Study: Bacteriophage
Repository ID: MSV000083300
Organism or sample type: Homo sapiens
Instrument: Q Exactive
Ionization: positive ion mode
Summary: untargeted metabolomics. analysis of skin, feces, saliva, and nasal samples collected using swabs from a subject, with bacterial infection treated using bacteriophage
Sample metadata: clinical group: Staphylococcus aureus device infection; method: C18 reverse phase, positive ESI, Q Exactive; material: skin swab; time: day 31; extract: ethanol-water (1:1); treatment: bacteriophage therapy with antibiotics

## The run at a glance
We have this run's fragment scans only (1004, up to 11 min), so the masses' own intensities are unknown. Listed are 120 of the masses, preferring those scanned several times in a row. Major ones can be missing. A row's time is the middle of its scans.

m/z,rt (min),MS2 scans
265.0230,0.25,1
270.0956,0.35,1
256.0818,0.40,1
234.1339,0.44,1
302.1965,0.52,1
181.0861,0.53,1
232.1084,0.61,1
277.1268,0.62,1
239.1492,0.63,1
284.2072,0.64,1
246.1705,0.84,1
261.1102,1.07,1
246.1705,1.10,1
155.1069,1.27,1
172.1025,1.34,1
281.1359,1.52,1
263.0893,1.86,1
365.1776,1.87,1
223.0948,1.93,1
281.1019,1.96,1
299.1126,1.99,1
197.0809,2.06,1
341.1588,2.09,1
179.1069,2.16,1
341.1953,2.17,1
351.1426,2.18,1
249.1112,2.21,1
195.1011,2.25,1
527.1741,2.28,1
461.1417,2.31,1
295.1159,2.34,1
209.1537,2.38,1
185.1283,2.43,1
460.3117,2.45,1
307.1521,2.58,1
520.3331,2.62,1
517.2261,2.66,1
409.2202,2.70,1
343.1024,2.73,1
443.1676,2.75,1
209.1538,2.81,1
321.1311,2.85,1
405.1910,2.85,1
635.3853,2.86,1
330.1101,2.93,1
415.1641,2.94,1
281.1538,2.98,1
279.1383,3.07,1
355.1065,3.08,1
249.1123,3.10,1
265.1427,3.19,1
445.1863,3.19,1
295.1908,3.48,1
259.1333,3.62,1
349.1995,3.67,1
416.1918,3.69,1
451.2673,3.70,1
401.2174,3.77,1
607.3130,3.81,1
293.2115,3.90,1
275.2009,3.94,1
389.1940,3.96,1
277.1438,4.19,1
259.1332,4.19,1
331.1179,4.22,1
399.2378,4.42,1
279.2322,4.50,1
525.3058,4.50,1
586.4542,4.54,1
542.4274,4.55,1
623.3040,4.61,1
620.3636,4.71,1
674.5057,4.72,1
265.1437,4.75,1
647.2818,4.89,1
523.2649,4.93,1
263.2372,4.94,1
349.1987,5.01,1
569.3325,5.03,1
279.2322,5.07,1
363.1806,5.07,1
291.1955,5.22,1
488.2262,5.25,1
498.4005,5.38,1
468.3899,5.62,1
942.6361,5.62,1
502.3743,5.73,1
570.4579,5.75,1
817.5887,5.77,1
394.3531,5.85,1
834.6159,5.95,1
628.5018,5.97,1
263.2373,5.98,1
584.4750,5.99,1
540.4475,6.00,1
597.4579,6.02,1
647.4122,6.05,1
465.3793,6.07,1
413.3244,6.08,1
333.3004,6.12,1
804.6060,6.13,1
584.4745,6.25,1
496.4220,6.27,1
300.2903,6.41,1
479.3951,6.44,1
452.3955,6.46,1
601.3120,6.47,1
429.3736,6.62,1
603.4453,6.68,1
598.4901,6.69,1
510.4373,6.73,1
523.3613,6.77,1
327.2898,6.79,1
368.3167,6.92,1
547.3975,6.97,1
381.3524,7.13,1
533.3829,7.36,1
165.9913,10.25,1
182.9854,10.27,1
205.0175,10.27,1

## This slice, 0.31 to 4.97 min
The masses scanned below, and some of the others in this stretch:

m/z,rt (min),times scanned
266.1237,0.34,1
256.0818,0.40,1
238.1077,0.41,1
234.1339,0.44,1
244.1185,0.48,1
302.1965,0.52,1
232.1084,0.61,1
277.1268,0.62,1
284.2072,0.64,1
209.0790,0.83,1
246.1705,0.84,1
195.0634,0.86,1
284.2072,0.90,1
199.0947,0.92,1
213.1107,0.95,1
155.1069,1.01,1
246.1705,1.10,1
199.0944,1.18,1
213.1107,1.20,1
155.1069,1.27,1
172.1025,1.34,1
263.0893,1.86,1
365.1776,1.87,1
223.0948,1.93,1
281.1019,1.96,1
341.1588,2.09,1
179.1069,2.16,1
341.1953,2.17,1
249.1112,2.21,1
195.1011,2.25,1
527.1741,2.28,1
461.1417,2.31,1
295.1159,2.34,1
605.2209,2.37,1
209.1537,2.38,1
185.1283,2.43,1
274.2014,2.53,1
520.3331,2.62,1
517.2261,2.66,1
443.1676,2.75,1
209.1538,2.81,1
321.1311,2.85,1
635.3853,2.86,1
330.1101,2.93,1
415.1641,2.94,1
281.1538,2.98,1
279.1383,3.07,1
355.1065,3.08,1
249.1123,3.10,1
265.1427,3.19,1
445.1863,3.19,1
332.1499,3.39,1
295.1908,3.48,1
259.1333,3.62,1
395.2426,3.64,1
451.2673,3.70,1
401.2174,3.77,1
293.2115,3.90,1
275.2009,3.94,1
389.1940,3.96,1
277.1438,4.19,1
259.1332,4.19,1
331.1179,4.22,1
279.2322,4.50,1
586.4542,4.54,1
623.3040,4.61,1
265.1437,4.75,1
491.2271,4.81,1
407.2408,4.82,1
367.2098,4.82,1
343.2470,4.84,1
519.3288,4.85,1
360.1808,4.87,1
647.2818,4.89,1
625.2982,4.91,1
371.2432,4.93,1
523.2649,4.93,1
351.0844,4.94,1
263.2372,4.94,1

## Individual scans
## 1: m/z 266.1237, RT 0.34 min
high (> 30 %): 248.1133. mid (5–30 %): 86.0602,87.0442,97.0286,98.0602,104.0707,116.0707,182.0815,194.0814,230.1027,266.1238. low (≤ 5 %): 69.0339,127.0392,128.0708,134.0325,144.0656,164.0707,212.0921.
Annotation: Likely formula C10H19NO7 ([M+H]+, ion C10H20NO7+). Class: Carboxylic acids and derivatives.
Fragment ions: 266.1238 = C10H20NO7+ (precursor); 248.1133 = C10H18NO6+ loss of H2O; 230.1027 = C10H16NO5+ loss of 2 H2O; 212.0921 = C10H14NO4+ loss of 3 H2O; 194.0814 = C10H12NO3+; 182.0815 = C9H12NO3+; 128.0708 = C6H10NO2+; 116.0707 = C5H10NO2+; 104.0707 = C4H10NO2+; 98.0602 = C5H8NO+; 97.0286 = C5H5O2+; 87.0442 = C4H7O2+; 86.0602 = C4H8NO+
Chance of each structure for C10H19NO7 [M+H]+: 1-[(3-carboxypropyl)amino]-1-deoxy-fructofuranose, O=C(O)CCCNCC1(O)OC(CO)C(O)C1O (0.30); O=C(O)CCCNCC1(O)OCC(O)C(O)C1O (0.09); O=C(O)CCCNC1C(O)OC(CO)C(O)C1O (0.06); O=C(O)CCCNCC(=O)C(O)C(O)C(O)CO (0.04); O=C(O)CCCNCC1OC(O)(CO)C(O)C1O (0.03); not listed (0.48)

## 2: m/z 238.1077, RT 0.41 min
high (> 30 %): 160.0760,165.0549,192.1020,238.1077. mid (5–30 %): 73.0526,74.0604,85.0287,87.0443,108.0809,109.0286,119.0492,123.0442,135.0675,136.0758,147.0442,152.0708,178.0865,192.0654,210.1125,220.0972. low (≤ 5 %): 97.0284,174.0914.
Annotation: Likely formula C12H15NO4 ([M+H]+, ion C12H16NO4+).
Fragment ions: 238.1077 = C12H16NO4+ (precursor); 220.0972 = C12H14NO3+ loss of H2O; 210.1125 = C11H16NO3+ loss of CO; 192.1020 = C11H14NO2+ loss of CH2O2; 192.0654 = C10H10NO3+ loss of C2H6O; 178.0865 = C10H12NO2+ loss of C2H4O2; 174.0914 = C11H12NO+ loss of CH2O2 + H2O; 165.0549 = C9H9O3+ loss of C3H7NO; 160.0760 = C10H10NO+ loss of C2H6O3; 152.0708 = C8H10NO2+ loss of C4H6O2; 147.0442 = C9H7O2+ loss of C3H9NO2; 136.0758 = C8H10NO+; 123.0442 = C7H7O2+; 119.0492 = C8H7O+; 109.0286 = C6H5O2+; 108.0809 = C7H10N+; 97.0284 = C5H5O2+; 87.0443 = C4H7O2+; 85.0287 = C4H5O2+; 74.0604 = C3H8NO+
Chance of each structure: 3-(4-hydroxyphenyl)-2-(2-oxopropylamino)propanoic acid, CC(=O)CNC(Cc1ccc(O)cc1)C(=O)O as [M+H]+ (0.24); O=C(O)C(Cc1ccc(O)cc1)NCC(O)CO as [M+H-H2O]+ (0.03); not listed (0.73)

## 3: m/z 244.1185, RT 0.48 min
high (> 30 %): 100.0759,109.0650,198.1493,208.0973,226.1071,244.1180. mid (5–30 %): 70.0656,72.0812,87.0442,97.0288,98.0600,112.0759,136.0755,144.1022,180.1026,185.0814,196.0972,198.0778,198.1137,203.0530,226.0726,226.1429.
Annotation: Composition C11H18NO5+; not identified further.
Fragment ions: 244.1180 = C11H18NO5+ (precursor); 226.1071 = C11H16NO4+ loss of H2O; 208.0973 = C11H14NO3+ loss of 2 H2O; 198.1137 = C10H16NO3+ loss of CH2O2; 196.0972 = C10H14NO3+ loss of CH4O2; 185.0814 = C9H13O4+ loss of C2H5NO; 180.1026 = C10H14NO2+ loss of CH2O2 + H2O; 144.1022 = C7H14NO2+; 136.0755 = C8H10NO+; 112.0759 = C6H10NO+; 109.0650 = C7H9O+; 100.0759 = C5H10NO+; 98.0600 = C5H8NO+; 97.0288 = C5H5O2+; 87.0442 = C4H7O2+; 72.0812 = C4H10N+; 70.0656 = C4H8N+

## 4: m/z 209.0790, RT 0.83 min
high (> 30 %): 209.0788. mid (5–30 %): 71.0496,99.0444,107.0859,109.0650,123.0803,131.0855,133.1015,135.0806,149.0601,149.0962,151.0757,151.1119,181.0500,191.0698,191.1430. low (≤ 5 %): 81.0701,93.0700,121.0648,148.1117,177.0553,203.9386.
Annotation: Best ion formula, uncertain: C9H14NaO4+.
Fragment ions: 209.0788 = C9H14NaO4+ (precursor); 151.0757 = C9H11O2+; 149.0601 = C9H9O2+; 135.0806 = C9H11O+; 123.0803 = C8H11O+ loss of CH3NaO3; 121.0648 = C8H9O+; 109.0650 = C7H9O+; 107.0859 = C8H11+; 99.0444 = C5H7O2+; 93.0700 = C7H9+; 81.0701 = C6H9+; 71.0496 = C4H7O+

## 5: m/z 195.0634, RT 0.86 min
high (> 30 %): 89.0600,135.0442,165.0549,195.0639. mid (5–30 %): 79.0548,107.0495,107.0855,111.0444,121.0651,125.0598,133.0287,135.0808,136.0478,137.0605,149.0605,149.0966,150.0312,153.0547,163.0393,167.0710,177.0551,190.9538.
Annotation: Best ion formula, uncertain: C8H12NaO4+. A better scan would help confirm this.

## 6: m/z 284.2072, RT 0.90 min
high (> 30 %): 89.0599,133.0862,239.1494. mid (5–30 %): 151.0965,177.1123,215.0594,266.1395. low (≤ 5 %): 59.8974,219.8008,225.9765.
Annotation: Tentatively 3,6,9,12,15-Pentaoxaheptadecan-1-ol, CCOCCOCCOCCOCCOCCO (C12H26O6, [M+NH4]+). Class: Organooxygen compounds.
Fragment ions: 239.1494 = C10H23O6+ loss of C2H7N; 151.0965 = C6H15O4+; 133.0862 = C6H13O3+; 89.0599 = C4H9O2+
Chance of each structure for C12H26O6 [M+NH4]+: 3,6,9,12,15-Pentaoxaheptadecan-1-ol, CCOCCOCCOCCOCCOCCO (0.54); not listed (0.46)

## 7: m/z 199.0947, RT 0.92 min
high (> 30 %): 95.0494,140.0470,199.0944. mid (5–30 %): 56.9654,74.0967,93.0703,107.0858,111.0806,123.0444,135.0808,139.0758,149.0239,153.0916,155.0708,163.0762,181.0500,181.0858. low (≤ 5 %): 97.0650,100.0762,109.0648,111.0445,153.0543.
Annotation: By mass alone: 155.0708 C8H11O3+, 123.0444 C7H7O2+, 111.0806 C7H11O+.

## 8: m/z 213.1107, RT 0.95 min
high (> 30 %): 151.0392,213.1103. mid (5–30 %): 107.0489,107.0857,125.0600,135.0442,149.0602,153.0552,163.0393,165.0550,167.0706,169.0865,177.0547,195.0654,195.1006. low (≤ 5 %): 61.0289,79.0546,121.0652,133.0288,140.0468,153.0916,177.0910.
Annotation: Best ion formula, uncertain: C9H18NaO4+. This spectrum alone may not be enough to confirm it.

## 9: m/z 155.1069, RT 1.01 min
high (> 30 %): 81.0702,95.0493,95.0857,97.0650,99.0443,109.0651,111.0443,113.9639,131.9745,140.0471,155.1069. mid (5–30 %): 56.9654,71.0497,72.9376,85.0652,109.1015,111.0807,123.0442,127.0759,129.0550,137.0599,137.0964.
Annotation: Likely formula C9H14O2 ([M+H]+, ion C9H15O2+).
Fragment ions: 155.1069 = C9H15O2+ (precursor); 137.0964 = C9H13O+ loss of H2O; 127.0759 = C7H11O2+ loss of C2H4; 111.0807 = C7H11O+ loss of C2H4O; 111.0443 = C6H7O2+ loss of C3H8; 109.1015 = C8H13+ loss of CH2O2; 109.0651 = C7H9O+ loss of C2H6O; 99.0443 = C5H7O2+ loss of C4H8; 97.0650 = C6H9O+ loss of C3H6O; 95.0857 = C7H11+ loss of C2H4O2; 95.0493 = C6H7O+ loss of C3H8O; 85.0652 = C5H9O+ loss of C4H6O; 81.0702 = C6H9+ loss of C3H6O2; 71.0497 = C4H7O+ loss of C5H8O

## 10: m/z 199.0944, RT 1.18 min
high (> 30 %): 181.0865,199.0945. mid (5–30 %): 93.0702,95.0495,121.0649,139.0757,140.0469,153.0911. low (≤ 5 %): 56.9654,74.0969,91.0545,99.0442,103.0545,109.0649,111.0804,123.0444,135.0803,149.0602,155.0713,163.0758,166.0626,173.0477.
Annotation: Best ion formula, uncertain: C8H16NaO4+. Another ion of the same compound would help confirm this.

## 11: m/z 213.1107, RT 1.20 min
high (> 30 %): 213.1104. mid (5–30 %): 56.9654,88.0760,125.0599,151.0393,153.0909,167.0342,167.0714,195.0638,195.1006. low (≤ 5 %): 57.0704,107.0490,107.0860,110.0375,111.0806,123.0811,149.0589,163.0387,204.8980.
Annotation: Precursor loses H2O to 195.1006. By mass alone: 125.0599 C7H9O2+, 111.0806 C7H11O+, 107.0860 C8H11+, 107.0490 C7H7O+, 88.0760 C4H10NO+, 57.0704 C4H9+.

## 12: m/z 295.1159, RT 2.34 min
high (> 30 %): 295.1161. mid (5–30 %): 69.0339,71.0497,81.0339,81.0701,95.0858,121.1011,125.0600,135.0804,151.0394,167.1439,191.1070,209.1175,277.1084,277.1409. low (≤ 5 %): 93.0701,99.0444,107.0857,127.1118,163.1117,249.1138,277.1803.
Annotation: Composition C13H20NaO6+; not identified further. Another ion of the same compound would help confirm this.
Fragment ions: 295.1161 = C13H20NaO6+ (precursor); 209.1175 = C12H17O3+ loss of CH3NaO3; 191.1070 = C12H15O2+; 167.1439 = C11H19O+; 163.1117 = C11H15O+; 151.0394 = C8H7O3+; 135.0804 = C9H11O+; 127.1118 = C8H15O+; 125.0600 = C7H9O2+; 121.1011 = C9H13+; 107.0857 = C8H11+; 99.0444 = C5H7O2+; 95.0858 = C7H11+; 93.0701 = C7H9+; 81.0701 = C6H9+; 81.0339 = C5H5O+; 71.0497 = C4H7O+; 69.0339 = C4H5O+

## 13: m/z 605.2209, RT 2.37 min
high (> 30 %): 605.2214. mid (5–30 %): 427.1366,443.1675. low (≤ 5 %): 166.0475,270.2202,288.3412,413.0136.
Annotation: Composition C28H38NaO13+; not identified further.
Fragment ions: 605.2214 = C28H38NaO13+ (precursor); 443.1675 = C22H28NaO8+; 427.1366 = C21H24NaO8+
Chance of each structure for C28H38O13 [M+Na]+: Tortoside B (Manglieside E), COc1cc(C2OCC(Cc3cc(OC)c(OC4OC(CO)C(O)C(O)C4O)c(OC)c3)C2CO)cc(OC)c1O (0.42); COc1cc(C2OCC(Cc3ccc(OC)c(OC4OC(CO)C(O)C(O)C4O)c3OC)C2CO)cc(OC)c1O (0.07); not listed (0.51)

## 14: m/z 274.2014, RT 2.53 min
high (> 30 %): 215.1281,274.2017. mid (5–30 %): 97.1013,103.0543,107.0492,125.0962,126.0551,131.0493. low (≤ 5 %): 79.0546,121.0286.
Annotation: Composition C14H28NO4+; not identified further.
Fragment ions: 274.2017 = C14H28NO4+ (precursor); 215.1281 = C11H19O4+ loss of C3H9N; 131.0493 = C9H7O+; 126.0551 = C6H8NO2+; 125.0962 = C8H13O+; 107.0492 = C7H7O+; 103.0543 = C8H7+; 97.1013 = C7H13+

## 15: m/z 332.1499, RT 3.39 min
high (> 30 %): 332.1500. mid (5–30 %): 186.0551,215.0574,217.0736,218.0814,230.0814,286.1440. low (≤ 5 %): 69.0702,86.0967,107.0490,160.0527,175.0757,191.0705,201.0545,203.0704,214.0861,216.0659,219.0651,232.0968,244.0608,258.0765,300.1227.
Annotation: Likely formula C18H21NO5 ([M+H]+, ion C18H22NO5+).
Fragment ions: 332.1500 = C18H22NO5+ (precursor); 300.1227 = C17H18NO4+ loss of CH4O; 286.1440 = C17H20NO3+ loss of CH2O2; 258.0765 = C14H12NO4+ loss of C4H10O; 244.0608 = C13H10NO4+ loss of C5H12O; 232.0968 = C13H14NO3+; 230.0814 = C13H12NO3+; 219.0651 = C12H11O4+; 218.0814 = C12H12NO3+; 217.0736 = C12H11NO3+•; 216.0659 = C12H10NO3+; 215.0574 = C12H9NO3+•; 214.0861 = C13H12NO2+; 203.0704 = C12H11O3+; 201.0545 = C12H9O3+; 191.0705 = C11H11O3+; 186.0551 = C11H8NO2+; 175.0757 = C11H11O2+; 107.0490 = C7H7O+; 86.0967 = C5H12N+; 69.0702 = C5H9+

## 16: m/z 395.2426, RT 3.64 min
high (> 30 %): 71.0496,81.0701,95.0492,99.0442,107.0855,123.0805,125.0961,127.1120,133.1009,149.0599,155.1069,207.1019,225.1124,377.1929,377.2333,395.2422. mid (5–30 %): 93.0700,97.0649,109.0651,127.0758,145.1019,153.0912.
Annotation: Best ion formula, uncertain: C22H35O6+. Another ion of the same compound would help confirm this.
Fragment ions: 395.2422 = C22H35O6+ (precursor); 377.2333 = C22H33O5+ loss of H2O; 225.1124 = C12H17O4+; 207.1019 = C12H15O3+; 155.1069 = C9H15O2+; 153.0912 = C9H13O2+; 149.0599 = C9H9O2+; 145.1019 = C11H13+; 133.1009 = C10H13+; 127.1120 = C8H15O+; 127.0758 = C7H11O2+; 125.0961 = C8H13O+; 123.0805 = C8H11O+; 109.0651 = C7H9O+; 107.0855 = C8H11+; 99.0442 = C5H7O2+; 97.0649 = C6H9O+; 95.0492 = C6H7O+; 93.0700 = C7H9+; 81.0701 = C6H9+; 71.0496 = C4H7O+

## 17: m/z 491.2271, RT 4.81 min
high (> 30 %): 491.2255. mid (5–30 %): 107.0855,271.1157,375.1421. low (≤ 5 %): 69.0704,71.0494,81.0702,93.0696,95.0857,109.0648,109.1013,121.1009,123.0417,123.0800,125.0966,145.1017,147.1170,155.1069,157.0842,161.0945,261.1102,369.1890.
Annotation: Likely formula C24H36O9 ([M+Na]+, ion C24H36NaO9+). A better scan would help confirm this.
Fragment ions: 491.2255 = C24H36NaO9+ (precursor); 375.1421 = C18H24NaO7+; 369.1890 = C17H30NaO7+; 271.1157 = C11H20NaO6+; 261.1102 = C13H18NaO4+; 161.0945 = C9H14NaO+; 157.0842 = C6H14NaO3+; 155.1069 = C9H15O2+; 147.1170 = C11H15+; 145.1017 = C11H13+; 125.0966 = C8H13O+; 123.0800 = C8H11O+; 123.0417 = C5H8NaO2+; 121.1009 = C9H13+; 109.1013 = C8H13+; 109.0648 = C7H9O+; 107.0855 = C8H11+; 95.0857 = C7H11+; 93.0696 = C7H9+; 81.0702 = C6H9+; 71.0494 = C4H7O+; 69.0704 = C5H9+

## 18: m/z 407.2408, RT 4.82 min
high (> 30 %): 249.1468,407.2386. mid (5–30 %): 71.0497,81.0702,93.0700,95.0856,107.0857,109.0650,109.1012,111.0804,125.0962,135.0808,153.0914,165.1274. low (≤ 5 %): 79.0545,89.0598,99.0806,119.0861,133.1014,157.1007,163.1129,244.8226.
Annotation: Formula candidates: C21H36NaO6+ 0.13. By mass alone: 165.1274 C11H17O+, 153.0914 C9H13O2+, 135.0808 C9H11O+, 133.1014 C10H13+, 125.0962 C8H13O+, 119.0861 C9H11+, 111.0804 C7H11O+, 109.1012 C8H13+, 109.0650 C7H9O+, 107.0857 C8H11+, 99.0806 C6H11O+, 95.0856 C7H11+, 93.0700 C7H9+, 89.0598 C4H9O2+, 81.0702 C6H9+, 79.0545 C6H7+, 71.0497 C4H7O+.

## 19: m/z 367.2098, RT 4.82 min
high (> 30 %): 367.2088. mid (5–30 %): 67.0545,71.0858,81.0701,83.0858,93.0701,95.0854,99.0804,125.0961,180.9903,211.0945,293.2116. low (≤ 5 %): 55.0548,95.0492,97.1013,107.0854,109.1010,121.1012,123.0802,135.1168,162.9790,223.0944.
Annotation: Likely formula C18H32O6 ([M+Na]+, ion C18H32NaO6+).
Fragment ions: 367.2088 = C18H32NaO6+ (precursor); 293.2116 = C18H29O3+; 223.0944 = C10H16NaO4+; 211.0945 = C9H16NaO4+; 135.1168 = C10H15+; 125.0961 = C8H13O+; 123.0802 = C8H11O+; 121.1012 = C9H13+; 109.1010 = C8H13+; 107.0854 = C8H11+; 99.0804 = C6H11O+; 97.1013 = C7H13+; 95.0854 = C7H11+; 95.0492 = C6H7O+; 93.0701 = C7H9+; 83.0858 = C6H11+; 81.0701 = C6H9+; 71.0858 = C5H11+; 67.0545 = C5H7+; 55.0548 = C4H7+

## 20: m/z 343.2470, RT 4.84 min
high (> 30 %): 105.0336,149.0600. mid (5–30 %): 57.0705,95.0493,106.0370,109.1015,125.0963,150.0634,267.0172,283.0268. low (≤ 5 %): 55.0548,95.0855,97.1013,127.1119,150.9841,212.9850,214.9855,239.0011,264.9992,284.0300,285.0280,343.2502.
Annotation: By mass alone: 125.0963 C8H13O+, 109.1015 C8H13+, 95.0493 C6H7O+, 57.0705 C4H9+.

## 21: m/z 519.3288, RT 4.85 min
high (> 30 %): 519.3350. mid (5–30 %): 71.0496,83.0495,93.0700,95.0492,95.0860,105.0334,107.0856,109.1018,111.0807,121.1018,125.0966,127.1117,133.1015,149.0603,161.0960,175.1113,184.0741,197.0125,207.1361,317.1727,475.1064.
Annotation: By mass alone: 161.0960 C11H13O+, 133.1015 C10H13+, 127.1117 C8H15O+, 125.0966 C8H13O+, 121.1018 C9H13+, 111.0807 C7H11O+, 109.1018 C8H13+, 107.0856 C8H11+, 105.0334 C7H5O+, 95.0860 C7H11+, 95.0492 C6H7O+, 93.0700 C7H9+, 83.0495 C5H7O+, 71.0496 C4H7O+. Commonly read as 105.0334 (benzoyl), though other structures fit.

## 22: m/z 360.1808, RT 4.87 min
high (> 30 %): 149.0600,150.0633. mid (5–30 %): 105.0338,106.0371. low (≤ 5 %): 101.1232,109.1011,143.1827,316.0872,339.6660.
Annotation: Best ion formula, uncertain: C20H26NO5+. Another ion of the same compound would help confirm this.
Fragment ions: 149.0600 = C9H9O2+; 109.1011 = C8H13+; 105.0338 = C7H5O+

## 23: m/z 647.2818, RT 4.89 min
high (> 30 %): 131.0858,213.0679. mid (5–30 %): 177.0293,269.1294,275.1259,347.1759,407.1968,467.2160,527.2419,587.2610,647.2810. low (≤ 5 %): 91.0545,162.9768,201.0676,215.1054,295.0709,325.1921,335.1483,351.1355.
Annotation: Precursor loses C2H4O2 to 587.2610. By mass alone: 131.0858 C10H11+.

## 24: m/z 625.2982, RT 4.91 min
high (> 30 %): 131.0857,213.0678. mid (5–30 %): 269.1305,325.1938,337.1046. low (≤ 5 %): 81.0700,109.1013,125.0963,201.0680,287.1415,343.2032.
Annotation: Formula candidates: C28H50O13P+ 0.16; C33H46NaO10+ 0.10. By mass alone: 131.0857 C10H11+.

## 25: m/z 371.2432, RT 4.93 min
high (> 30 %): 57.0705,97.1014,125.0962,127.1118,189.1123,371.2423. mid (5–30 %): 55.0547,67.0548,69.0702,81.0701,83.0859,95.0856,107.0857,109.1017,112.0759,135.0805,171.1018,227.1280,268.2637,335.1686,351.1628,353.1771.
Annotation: Best ion formula, uncertain: C20H35O6+.
Fragment ions: 371.2423 = C20H35O6+ (precursor); 227.1280 = C12H19O4+; 189.1123 = C9H17O4+; 171.1018 = C9H15O3+; 135.0805 = C9H11O+; 127.1118 = C8H15O+; 125.0962 = C8H13O+; 109.1017 = C8H13+; 107.0857 = C8H11+; 97.1014 = C7H13+; 95.0856 = C7H11+; 83.0859 = C6H11+; 81.0701 = C6H9+; 69.0702 = C5H9+; 67.0548 = C5H7+; 57.0705 = C4H9+; 55.0547 = C4H7+

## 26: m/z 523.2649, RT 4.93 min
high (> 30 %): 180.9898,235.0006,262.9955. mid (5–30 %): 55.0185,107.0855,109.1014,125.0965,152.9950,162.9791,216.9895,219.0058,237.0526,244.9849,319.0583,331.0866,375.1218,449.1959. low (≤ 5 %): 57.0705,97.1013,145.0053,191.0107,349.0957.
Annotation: Best ion formula, uncertain: C24H44O10P+.
Fragment ions: 262.9955 = C8H8O8P+; 244.9849 = C8H6O7P+; 237.0526 = C8H14O6P+; 235.0006 = C7H8O7P+; 219.0058 = C7H8O6P+; 216.9895 = C7H6O6P+; 191.0107 = C6H8O5P+; 180.9898 = C4H6O6P+; 162.9791 = C4H4O5P+; 152.9950 = C3H6O5P+; 145.0053 = C5H6O3P+; 125.0965 = C8H13O+; 109.1014 = C8H13+; 107.0855 = C8H11+; 97.1013 = C7H13+; 57.0705 = C4H9+; 55.0185 = C3H3O+
Chance of each structure for C24H43O10P [M+H]+: CCCCOC(=O)CC(C(=O)OCCCC)P(=O)(O)C(CC(=O)OCCCC)C(=O)OCCCC (in silico) (0.22); not listed (0.78)

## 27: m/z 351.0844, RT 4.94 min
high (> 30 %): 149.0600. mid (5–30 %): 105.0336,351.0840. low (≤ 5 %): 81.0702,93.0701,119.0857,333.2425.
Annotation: Best ion formula, uncertain: C18H16NaO6+.
Fragment ions: 351.0840 = C18H16NaO6+ (precursor); 149.0600 = C9H9O2+; 105.0336 = C7H5O+

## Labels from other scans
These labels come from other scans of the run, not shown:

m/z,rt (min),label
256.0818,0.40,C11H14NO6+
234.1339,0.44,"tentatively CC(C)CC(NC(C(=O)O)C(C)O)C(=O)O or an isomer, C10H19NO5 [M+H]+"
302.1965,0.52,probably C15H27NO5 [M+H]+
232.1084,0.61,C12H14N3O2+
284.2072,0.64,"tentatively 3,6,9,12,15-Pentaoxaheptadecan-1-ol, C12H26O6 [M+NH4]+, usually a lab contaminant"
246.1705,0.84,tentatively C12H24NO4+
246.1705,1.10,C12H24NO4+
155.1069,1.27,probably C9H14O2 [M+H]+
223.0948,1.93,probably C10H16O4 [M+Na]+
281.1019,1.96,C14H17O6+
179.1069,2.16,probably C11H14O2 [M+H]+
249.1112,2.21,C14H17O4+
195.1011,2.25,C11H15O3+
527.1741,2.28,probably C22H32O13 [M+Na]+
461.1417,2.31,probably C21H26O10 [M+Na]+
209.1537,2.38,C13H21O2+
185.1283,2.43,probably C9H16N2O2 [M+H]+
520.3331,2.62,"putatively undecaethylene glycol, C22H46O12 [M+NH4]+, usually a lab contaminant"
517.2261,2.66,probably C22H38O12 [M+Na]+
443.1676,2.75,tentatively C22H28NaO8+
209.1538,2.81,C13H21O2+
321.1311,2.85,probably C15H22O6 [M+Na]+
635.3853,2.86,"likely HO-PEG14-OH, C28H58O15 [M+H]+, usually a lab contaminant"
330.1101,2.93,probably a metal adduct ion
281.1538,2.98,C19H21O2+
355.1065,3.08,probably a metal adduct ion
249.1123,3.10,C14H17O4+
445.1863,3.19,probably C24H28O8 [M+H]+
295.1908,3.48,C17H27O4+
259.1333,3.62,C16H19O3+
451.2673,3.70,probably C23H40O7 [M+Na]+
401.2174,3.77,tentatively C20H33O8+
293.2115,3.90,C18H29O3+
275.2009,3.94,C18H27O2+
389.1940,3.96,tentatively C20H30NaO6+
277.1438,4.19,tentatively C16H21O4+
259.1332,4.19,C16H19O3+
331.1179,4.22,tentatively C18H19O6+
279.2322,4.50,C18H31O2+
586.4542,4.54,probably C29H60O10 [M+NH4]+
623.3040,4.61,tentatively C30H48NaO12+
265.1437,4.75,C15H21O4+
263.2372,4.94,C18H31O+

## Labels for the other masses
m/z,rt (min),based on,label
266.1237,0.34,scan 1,probably C10H19NO7 [M+H]+
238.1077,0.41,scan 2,probably C12H15NO4 [M+H]+
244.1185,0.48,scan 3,C11H18NO5+
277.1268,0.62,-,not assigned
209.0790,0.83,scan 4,tentatively C9H14NaO4+
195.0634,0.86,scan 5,tentatively C8H12NaO4+
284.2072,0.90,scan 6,"tentatively 3,6,9,12,15-Pentaoxaheptadecan-1-ol, C12H26O6 [M+NH4]+, usually a lab contaminant"
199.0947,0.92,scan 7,not assigned
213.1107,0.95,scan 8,tentatively C9H18NaO4+
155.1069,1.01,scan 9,probably C9H14O2 [M+H]+
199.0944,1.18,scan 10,tentatively C8H16NaO4+
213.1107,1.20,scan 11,not assigned
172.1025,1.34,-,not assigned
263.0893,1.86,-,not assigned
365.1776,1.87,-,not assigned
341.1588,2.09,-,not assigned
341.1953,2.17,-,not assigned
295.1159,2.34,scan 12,probably C13H20NaO6+
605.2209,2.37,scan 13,C28H38NaO13+
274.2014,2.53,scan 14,C14H28NO4+
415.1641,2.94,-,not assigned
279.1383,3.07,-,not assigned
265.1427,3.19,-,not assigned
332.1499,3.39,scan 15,probably C18H21NO5 [M+H]+
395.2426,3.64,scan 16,tentatively C22H35O6+
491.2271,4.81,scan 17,probably C24H36O9 [M+Na]+
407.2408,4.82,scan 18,not assigned
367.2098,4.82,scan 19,probably C18H32O6 [M+Na]+
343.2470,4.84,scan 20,not assigned
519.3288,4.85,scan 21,not assigned
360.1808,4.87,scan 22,tentatively C20H26NO5+
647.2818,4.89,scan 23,not assigned
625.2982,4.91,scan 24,not assigned
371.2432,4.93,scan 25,tentatively C20H35O6+
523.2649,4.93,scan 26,tentatively C24H44O10P+
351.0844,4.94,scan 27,tentatively C18H16NaO6+